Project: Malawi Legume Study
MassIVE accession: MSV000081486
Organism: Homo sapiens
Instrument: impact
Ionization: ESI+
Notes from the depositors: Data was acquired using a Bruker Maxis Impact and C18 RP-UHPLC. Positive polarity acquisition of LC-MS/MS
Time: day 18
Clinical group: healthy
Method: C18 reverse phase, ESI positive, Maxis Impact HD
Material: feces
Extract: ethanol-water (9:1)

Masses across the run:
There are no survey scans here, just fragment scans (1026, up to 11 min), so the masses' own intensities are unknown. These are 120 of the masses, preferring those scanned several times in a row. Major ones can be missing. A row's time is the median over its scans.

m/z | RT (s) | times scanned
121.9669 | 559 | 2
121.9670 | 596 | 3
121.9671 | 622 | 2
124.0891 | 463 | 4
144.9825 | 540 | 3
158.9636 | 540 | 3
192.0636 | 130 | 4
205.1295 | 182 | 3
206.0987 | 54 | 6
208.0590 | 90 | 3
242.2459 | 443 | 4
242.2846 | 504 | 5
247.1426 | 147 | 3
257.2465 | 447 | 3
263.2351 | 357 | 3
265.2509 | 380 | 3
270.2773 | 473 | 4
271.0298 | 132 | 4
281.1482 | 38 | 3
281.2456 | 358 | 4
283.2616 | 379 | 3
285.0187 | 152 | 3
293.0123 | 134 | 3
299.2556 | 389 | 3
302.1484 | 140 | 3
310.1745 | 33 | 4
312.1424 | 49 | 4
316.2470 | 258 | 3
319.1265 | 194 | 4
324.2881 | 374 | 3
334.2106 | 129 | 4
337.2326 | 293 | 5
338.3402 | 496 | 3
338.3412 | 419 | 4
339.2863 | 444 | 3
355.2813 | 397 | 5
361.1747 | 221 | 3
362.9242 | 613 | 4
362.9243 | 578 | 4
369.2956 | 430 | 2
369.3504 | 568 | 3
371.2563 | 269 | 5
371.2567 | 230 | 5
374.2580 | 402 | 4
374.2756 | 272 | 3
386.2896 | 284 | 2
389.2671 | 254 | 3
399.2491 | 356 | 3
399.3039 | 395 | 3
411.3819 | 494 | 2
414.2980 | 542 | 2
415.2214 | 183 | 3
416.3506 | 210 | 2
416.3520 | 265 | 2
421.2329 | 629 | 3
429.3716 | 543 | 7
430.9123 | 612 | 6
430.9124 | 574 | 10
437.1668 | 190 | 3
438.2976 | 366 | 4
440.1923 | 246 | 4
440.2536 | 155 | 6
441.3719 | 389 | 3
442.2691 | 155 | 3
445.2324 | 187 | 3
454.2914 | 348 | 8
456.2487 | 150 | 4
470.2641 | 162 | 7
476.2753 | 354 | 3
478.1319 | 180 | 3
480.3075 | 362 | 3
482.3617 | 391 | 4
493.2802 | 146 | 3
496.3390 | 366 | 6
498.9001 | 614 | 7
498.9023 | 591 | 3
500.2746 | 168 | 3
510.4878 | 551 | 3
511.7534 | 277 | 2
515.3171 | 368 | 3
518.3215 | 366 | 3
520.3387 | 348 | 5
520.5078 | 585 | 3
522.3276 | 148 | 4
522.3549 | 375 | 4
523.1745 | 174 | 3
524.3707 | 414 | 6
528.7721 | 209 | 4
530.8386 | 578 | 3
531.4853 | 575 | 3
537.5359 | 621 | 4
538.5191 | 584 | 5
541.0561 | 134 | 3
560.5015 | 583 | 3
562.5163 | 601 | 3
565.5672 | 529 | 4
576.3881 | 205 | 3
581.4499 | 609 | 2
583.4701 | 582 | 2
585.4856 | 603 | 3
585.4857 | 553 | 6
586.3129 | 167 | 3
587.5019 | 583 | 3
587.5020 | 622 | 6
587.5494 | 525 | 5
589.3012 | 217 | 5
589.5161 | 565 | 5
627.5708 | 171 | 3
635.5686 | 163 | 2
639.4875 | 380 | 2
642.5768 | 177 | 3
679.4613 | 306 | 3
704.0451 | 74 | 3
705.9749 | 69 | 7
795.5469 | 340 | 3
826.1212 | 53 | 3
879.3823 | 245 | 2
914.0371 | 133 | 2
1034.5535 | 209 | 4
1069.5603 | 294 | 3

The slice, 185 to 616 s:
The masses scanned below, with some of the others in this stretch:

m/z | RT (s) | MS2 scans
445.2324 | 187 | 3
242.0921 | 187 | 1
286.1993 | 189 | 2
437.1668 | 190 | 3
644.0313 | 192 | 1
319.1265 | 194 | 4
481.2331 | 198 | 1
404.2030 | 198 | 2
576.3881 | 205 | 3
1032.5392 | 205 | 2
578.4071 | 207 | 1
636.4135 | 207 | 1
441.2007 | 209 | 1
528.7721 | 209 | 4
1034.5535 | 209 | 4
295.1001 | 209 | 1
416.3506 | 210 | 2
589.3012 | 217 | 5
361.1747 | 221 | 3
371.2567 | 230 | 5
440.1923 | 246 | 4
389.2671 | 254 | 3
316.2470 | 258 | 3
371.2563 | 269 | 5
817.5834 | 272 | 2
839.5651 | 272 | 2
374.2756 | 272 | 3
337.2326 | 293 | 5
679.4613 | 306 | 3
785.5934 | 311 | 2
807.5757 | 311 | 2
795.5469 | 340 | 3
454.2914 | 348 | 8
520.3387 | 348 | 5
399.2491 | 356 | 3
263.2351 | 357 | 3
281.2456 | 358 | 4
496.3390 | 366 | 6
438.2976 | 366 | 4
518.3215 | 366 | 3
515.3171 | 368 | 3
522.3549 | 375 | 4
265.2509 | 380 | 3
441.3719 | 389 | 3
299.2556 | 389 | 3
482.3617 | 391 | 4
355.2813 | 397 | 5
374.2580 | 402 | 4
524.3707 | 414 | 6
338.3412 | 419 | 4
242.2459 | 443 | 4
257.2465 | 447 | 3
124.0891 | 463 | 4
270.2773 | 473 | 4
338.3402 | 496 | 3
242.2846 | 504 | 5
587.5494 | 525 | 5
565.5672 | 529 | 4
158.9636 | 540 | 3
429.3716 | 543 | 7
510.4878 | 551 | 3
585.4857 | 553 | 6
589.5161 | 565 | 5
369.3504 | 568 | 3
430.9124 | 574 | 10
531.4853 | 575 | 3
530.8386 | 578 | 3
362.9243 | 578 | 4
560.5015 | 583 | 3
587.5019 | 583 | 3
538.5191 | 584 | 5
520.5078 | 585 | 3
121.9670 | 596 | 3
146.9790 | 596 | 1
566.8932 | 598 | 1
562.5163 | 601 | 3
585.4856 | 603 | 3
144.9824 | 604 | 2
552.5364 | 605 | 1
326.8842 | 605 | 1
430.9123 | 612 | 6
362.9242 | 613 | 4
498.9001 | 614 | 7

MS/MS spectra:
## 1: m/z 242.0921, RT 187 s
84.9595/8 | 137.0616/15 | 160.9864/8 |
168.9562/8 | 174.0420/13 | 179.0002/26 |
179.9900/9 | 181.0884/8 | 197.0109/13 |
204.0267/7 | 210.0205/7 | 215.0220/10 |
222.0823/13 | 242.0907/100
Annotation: No annotation.

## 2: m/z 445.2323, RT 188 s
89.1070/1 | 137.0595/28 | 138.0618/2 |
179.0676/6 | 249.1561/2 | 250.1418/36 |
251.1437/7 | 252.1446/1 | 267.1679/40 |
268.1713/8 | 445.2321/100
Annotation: Tentatively JBIR-94, COc1cc(CCC(=O)NCCCCNC(=O)CCc2ccc(O)c(OC)c2)ccc1O (C24H32N2O6, [M+H]+). (p = 0.67).
Peak assignments: 137.0595 C8H9O2+; 179.0676 C5H11N2O5+; 445.2321 precursor
Chance of each structure for C24H32N2O6 [M+H]+: JBIR-94, COc1cc(CCC(=O)NCCCCNC(=O)CCc2ccc(O)c(OC)c2)ccc1O: 0.67; something else: 0.33

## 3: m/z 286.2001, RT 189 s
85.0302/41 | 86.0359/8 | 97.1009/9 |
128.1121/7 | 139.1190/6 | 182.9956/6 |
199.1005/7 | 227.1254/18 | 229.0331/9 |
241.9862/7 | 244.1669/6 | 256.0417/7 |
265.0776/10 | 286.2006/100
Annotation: Ion formula probably C15H28NO4+.

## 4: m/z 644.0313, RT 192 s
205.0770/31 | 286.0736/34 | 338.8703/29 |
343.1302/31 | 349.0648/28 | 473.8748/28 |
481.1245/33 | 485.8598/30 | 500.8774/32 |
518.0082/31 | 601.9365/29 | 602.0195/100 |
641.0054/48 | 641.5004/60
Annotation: Losses from the precursor: C2H2O to 602.0195.

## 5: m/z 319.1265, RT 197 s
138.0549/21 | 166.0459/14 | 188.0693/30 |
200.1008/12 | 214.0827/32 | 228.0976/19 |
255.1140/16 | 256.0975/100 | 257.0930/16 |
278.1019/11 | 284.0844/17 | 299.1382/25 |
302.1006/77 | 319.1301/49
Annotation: Ion formula probably C16H19N2O5+. A better scan would help confirm this. (p = 0.70).
Peak assignments: 138.0549 C7H8NO2+; 188.0693 C11H10NO2+; 255.1140 C15H15N2O2+ (loss of CH2O2 + H2O); 256.0975 C15H14NO3+ (loss of CH5NO2); 257.0930 C14H13N2O3+ (loss of C2H6O2); 278.1019 C14H16NO5+ (loss of C2H3N); 302.1006 C16H16NO5+ (loss of NH3); 319.1301 precursor

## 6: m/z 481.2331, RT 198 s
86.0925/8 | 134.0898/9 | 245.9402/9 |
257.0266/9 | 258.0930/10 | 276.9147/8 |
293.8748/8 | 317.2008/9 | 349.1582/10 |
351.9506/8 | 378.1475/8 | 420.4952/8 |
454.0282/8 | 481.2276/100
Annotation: Ion formula probably C25H34N2NaO6+. Another ion of the same compound would help confirm this.

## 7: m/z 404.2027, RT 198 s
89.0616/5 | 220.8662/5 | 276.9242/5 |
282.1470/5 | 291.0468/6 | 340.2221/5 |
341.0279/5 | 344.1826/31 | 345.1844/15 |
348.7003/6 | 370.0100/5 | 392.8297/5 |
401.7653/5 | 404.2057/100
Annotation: Ion formula probably C20H31NNaO6+. A better scan would help confirm this.

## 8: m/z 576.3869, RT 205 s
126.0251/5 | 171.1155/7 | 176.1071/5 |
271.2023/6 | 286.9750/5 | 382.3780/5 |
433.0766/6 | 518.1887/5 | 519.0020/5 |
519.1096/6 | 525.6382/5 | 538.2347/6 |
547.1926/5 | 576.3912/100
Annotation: Ion formula probably C33H54NO7+. A better scan would help confirm this.

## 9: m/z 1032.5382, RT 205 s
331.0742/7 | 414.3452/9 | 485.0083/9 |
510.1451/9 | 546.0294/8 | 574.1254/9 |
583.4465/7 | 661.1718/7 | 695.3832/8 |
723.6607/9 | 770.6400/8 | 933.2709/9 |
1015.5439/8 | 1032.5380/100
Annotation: Ion formula probably C50H82NO21+.

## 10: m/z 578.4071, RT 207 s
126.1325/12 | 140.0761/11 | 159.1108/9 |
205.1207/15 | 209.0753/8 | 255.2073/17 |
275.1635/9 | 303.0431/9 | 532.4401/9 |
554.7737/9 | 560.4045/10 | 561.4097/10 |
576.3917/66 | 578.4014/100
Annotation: Ion formula probably C33H56NO7+. A better scan would help confirm this.

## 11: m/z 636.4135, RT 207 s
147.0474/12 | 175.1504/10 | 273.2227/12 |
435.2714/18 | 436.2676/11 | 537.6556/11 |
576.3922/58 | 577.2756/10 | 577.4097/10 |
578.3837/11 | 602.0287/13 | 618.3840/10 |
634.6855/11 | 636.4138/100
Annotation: The ion is C35H58NO9+. A better scan would help confirm this.

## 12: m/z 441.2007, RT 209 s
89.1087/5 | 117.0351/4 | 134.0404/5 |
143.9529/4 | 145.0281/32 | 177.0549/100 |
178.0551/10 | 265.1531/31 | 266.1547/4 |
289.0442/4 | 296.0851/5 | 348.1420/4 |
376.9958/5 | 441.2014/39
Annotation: Likely Diferuloyl putrescine, COc1cc(C=CC(=O)NCCCCNC(=O)C=Cc2ccc(O)c(OC)c2)ccc1O or a close isomer (C24H28N2O6, [M+H]+). A better scan would help confirm this. (p = 0.71).
Peak assignments: 89.1087 C4H13N2+; 145.0281 C9H5O2+; 177.0549 C10H9O3+; 265.1531 C14H21N2O3+; 289.0442 C13H9N2O6+; 348.1420 C18H22NO6+ (loss of C6H7N); 441.2014 precursor
Chance of each structure for C24H28N2O6 [M+H]+: Diferuloyl putrescine, COc1cc(C=CC(=O)NCCCCNC(=O)C=Cc2ccc(O)c(OC)c2)ccc1O: 0.41; COc1ccc(C=CC(=O)NCCCCNC(=O)C=Cc2ccc(OC)c(O)c2)cc1O: 0.15; something else: 0.44

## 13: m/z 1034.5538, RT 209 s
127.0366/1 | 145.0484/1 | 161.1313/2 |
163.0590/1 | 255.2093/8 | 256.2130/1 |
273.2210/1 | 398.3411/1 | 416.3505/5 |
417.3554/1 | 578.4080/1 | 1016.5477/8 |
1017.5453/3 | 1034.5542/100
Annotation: Tomatine, CC1CCC2(NC1)OC1CC3C4CCC5CC(OC6OC(CO)C(OC7OC(CO)C(O)C(OC8OCC(O)C(O)C8O)C7OC7OC(CO)C(O)C(O)C7O)C(O)C6O)CCC5(C)C4CCC3(C)C1C2C or a close isomer (C50H83NO21, [M+H]+). (p = 0.96).
Peak assignments: 145.0484 C6H9O4+; 161.1313 C12H17+; 163.0590 C6H11O5+; 255.2093 C19H27+; 273.2210 C19H29O+; 398.3411 C27H44NO+; 416.3505 C27H46NO2+; 578.4080 C33H56NO7+; 1016.5477 C50H82NO20+ (loss of H2O); 1034.5542 precursor
Chance of each structure for C50H83NO21 [M+H]+: Tomatine, CC1CCC2(NC1)OC1CC3C4CCC5CC(OC6OC(CO)C(OC7OC(CO)C(O)C(OC8OCC(O)C(O)C8O)C7OC7OC(CO)C(O)C(O)C7O)C(O)C6O)CCC5(C)C4CCC3(C)C1C2C: 0.42; CC1CCC2(NC1)OC1CC3C4CCC5CC(OC6OC(CO)C(OC7OC(CO)C(OC8OCC(O)C(O)C8O)C(O)C7OC7OC(CO)C(O)C(O)C7O)C(O)C6O)CCC5(C)C4CCC3(C)C1C2C: 0.27; CC1CCC2(NC1)OC1CC3C4CCC5CC(OC6OC(CO)C(OC7OC(CO)C(O)C(OC8OCC(O)C(O)C8O)C7O)C(O)C6OC6OC(CO)C(O)C(O)C6O)CCC5(C)C4CCC3(C)C1C2C: 0.07; CC1CCC2(NC1)OC1CC3C4CCC5CC(OC6OC(CO)C(OC7OC(CO)C(O)C(O)C7OC7OC(CO)C(O)C(O)C7O)C(OC7OCC(O)C(O)C7O)C6O)CCC5(C)C4CCC3(C)C1C2C: 0.06; CC1CCC2(NC1)OC1CC3C4CCC5CC(OC6OC(CO)C(OC7OC(CO)C(O)C(OC8OCC(O)C(O)C8OC8OC(CO)C(O)C(O)C8O)C7O)C(O)C6O)CCC5(C)C4CCC3(C)C1C2C: 0.04; something else: 0.14

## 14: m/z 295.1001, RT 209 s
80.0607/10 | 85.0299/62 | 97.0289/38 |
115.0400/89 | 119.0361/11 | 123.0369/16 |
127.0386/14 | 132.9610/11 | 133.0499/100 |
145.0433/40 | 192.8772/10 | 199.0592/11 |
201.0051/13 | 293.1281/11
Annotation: The ion is C11H19O9+. A better scan would help confirm this. (p = 0.95).
Peak assignments: 97.0289 C5H5O2+; 115.0400 C5H7O3+; 127.0386 C6H7O3+; 133.0499 C5H9O4+; 199.0592 C9H11O5+

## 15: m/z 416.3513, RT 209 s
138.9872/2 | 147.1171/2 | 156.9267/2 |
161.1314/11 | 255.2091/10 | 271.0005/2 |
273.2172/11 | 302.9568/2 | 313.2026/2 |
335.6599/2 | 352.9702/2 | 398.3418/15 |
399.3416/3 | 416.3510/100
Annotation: The ion is C27H46NO2+. Possibly formed in the source. (p = 1.00).
Peak assignments: 147.1171 C11H15+; 161.1314 C12H17+; 255.2091 C19H27+; 398.3418 C27H44NO+ (loss of H2O); 416.3510 precursor

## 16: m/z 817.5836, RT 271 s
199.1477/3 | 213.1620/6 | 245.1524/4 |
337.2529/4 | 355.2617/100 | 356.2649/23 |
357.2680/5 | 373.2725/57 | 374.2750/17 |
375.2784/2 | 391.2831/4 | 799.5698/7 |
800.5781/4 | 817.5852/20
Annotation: The ion is C48H81O10+. (p = 1.00). Likely class: Steroids and steroid derivatives.
Peak assignments: 245.1524 C16H21O2+; 355.2617 C24H35O2+; 373.2725 C24H37O3+; 391.2831 C24H39O4+; 799.5698 C48H79O9+ (loss of H2O); 817.5852 precursor

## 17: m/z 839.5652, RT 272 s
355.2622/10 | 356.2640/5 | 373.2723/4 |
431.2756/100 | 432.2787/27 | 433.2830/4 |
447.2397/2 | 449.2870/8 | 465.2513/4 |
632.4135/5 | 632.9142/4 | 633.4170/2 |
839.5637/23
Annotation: The ion is C48H80NaO10+. (p = 1.00).
Peak assignments: 465.2513 C25H37O8+; 839.5637 precursor

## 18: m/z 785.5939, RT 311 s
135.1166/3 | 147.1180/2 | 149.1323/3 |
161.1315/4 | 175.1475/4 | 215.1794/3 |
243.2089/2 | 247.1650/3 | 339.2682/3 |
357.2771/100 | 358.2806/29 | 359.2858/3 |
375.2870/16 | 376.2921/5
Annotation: The ion is C48H81O8+. (p = 1.00).
Peak assignments: 357.2771 C24H37O2+; 375.2870 C24H39O3+

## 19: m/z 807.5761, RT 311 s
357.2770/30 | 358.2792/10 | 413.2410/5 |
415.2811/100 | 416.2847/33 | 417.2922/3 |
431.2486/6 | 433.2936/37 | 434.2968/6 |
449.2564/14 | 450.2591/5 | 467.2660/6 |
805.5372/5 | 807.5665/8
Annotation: The ion is C48H80NaO8+. (p = 1.00).
Peak assignments: 449.2564 C25H37O7+; 467.2660 C25H39O8+; 807.5665 precursor

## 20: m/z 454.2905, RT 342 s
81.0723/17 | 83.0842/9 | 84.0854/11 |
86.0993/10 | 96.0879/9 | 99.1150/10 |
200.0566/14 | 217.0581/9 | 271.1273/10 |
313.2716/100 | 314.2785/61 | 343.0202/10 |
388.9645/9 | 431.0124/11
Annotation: Fragments are those of a lysophosphatidylethanolamine. Mass fits LPE 16:0, C21H44NO7P, as [M+H]+.
Peak assignments: 313.2716 C19H37O3+

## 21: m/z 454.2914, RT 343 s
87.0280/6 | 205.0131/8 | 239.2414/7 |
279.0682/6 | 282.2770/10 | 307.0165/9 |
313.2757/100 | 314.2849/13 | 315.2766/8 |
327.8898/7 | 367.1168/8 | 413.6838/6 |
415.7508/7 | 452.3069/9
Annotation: LPE 16:0, C21H44NO7P, [M+H]+; lysophosphatidylethanolamine by its class-specific fragments.
Peak assignments: 282.2770 C18H36NO+; 313.2757 C19H37O3+

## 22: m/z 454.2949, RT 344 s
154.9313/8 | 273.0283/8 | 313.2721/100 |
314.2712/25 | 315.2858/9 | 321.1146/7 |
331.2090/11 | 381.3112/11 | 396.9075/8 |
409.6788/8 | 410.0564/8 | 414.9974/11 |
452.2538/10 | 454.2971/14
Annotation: Lipid: LPE 16:0 (C21H44NO7P, [M+H]+).
Peak assignments: 313.2721 C19H37O3+; 314.2712 C18H36NO3+; 454.2971 precursor

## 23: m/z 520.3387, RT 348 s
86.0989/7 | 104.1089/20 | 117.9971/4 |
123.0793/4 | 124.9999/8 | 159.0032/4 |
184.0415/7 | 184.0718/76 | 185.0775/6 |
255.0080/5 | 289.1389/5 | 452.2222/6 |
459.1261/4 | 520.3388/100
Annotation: The ion is C26H51NO7P+. (p = 0.99). Likely class: Glycerophospholipids.
Peak assignments: 123.0793 C8H11O+; 124.9999 C2H6O4P+; 520.3388 precursor

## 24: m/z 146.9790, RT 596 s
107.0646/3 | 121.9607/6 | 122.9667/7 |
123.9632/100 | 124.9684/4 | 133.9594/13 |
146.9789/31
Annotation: Likely inorganic or metal-containing ion. (p = 0.80)

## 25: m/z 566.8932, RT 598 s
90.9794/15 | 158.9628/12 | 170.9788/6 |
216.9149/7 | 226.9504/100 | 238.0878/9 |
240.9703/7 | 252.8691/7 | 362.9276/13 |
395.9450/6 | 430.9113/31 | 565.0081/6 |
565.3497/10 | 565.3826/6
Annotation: Likely salt cluster ion. A better scan would help confirm this. (p = 0.58)

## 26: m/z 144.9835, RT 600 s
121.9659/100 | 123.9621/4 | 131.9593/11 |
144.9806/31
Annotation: Ion formula probably C5H2N2NaS+. A better scan would help confirm this. Much of the strong signal is not assigned to this ion.

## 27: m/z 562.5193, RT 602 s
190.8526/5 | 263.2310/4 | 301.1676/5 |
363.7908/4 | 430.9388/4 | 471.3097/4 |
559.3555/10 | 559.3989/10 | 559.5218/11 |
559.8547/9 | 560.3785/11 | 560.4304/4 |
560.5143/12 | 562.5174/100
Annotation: Ion formula probably C36H68NO3+. A better scan would help confirm this.

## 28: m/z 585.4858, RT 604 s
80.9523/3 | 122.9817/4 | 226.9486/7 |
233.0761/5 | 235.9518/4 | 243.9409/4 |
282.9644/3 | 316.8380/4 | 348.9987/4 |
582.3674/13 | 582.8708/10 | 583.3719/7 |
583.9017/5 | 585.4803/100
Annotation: The ion is C36H66NaO4+. A better scan would help confirm this.

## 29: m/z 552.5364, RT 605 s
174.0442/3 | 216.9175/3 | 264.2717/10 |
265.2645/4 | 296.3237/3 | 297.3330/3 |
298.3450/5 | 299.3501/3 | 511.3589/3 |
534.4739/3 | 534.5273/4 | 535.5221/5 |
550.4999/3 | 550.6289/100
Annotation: The ion is C35H70NO3+. A better scan would help confirm this. Much of the strong signal is not assigned to this ion.

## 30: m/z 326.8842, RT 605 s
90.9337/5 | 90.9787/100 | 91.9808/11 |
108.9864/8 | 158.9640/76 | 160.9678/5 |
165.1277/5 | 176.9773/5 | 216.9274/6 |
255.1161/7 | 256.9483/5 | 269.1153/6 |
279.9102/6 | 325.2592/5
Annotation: Likely inorganic or metal-containing ion. (p = 0.80)

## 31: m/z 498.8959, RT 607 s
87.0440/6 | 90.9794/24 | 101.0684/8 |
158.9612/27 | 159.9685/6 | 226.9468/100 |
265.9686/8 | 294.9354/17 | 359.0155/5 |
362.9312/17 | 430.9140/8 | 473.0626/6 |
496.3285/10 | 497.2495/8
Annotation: Likely inorganic or metal-containing ion. (p = 0.80)

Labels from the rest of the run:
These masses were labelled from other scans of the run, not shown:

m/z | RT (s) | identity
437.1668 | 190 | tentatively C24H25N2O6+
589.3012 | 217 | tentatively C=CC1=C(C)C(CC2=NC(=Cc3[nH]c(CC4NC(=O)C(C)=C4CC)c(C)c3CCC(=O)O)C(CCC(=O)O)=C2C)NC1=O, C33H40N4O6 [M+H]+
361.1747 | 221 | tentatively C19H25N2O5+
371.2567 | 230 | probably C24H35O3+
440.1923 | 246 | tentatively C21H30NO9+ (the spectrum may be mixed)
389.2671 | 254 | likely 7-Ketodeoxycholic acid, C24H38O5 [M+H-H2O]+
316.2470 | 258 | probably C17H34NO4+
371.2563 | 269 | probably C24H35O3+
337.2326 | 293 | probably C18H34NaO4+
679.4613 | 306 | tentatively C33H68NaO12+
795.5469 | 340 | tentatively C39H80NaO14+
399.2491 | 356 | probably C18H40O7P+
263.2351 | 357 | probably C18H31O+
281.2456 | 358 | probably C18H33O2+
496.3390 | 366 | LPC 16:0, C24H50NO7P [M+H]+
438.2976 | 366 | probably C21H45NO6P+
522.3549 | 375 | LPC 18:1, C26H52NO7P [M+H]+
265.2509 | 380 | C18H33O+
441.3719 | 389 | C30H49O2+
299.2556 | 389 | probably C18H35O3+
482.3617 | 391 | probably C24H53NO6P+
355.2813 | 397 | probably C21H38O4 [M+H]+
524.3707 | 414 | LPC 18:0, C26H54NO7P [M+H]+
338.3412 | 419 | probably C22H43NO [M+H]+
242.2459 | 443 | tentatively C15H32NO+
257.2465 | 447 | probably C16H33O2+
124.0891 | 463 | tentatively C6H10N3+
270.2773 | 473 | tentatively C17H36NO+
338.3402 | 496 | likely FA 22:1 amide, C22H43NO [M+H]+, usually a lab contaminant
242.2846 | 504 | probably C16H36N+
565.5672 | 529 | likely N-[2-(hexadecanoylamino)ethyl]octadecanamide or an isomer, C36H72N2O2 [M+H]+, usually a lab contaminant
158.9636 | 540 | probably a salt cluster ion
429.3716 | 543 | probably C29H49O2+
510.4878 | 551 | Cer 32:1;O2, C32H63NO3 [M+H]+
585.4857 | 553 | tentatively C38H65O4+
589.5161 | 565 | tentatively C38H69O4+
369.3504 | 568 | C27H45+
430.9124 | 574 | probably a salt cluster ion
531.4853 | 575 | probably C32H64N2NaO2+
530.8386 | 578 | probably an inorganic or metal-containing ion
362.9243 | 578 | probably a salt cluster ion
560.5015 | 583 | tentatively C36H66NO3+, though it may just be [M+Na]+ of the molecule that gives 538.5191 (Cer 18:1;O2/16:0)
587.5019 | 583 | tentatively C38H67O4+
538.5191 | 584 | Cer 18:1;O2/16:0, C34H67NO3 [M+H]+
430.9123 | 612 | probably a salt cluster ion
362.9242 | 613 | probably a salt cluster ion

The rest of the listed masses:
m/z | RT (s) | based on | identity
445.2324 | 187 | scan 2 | tentatively JBIR-94, C24H32N2O6 [M+H]+
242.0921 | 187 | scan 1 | unknown
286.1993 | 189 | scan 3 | tentatively C15H28NO4+
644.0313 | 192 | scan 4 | unknown
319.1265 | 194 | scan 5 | tentatively C16H19N2O5+
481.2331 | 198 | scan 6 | tentatively C25H34N2NaO6+
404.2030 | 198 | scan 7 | tentatively C20H31NNaO6+
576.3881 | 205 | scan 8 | tentatively C33H54NO7+
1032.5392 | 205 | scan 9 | tentatively C50H82NO21+
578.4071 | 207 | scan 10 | tentatively C33H56NO7+
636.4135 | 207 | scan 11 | probably C35H58NO9+
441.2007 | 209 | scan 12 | likely Diferuloyl putrescine or an isomer, C24H28N2O6 [M+H]+
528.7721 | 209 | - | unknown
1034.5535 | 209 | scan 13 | Tomatine or an isomer, C50H83NO21 [M+H]+
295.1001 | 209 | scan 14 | probably C11H19O9+
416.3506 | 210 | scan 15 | C27H46NO2+
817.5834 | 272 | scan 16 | C48H81O10+
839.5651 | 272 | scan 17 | C48H80NaO10+
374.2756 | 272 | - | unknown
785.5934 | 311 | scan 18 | C48H81O8+
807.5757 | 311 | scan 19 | C48H80NaO8+
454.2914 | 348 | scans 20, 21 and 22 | LPE 16:0, C21H44NO7P [M+H]+
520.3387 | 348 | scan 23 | C26H51NO7P+
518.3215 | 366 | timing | probably [M+Na]+ of the molecule that gives 496.3390 (LPC 16:0)
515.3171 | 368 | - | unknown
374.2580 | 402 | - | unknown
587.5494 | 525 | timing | probably [M+Na]+ of the molecule that gives 565.5672 (likely N-[2-(hexadecanoylamino)ethyl]octadecanamide or an isomer), usually a lab contaminant
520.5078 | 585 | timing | probably [M+H-H2O]+ of the molecule that gives 538.5191 (Cer 18:1;O2/16:0)
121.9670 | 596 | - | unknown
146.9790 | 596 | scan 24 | probably an inorganic or metal-containing ion
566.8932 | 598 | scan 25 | probably a salt cluster ion
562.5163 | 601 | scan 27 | tentatively C36H68NO3+
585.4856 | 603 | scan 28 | probably C36H66NaO4+
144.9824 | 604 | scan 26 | tentatively C5H2N2NaS+ (the spectrum may be mixed)
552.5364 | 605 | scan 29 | probably C35H70NO3+ (the spectrum may be mixed)
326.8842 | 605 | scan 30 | probably an inorganic or metal-containing ion
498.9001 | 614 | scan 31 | probably an inorganic or metal-containing ion

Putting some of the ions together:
- At 366 s, 2 masses probably come from one molecule, LPC 16:0 (C24H50NO7P): 496.3390 [M+H]+ and 518.3215 [M+Na]+.
- At 529 s, 2 masses probably come from one molecule, likely N-[2-(hexadecanoylamino)ethyl]octadecanamide or an isomer (C36H72N2O2), usually a lab contaminant: 565.5672 [M+H]+ and 587.5494 [M+Na]+.
- At 584 s, 2 masses probably come from one molecule, Cer 18:1;O2/16:0 (C34H67NO3): 538.5191 [M+H]+ and 520.5078 [M+H-H2O]+.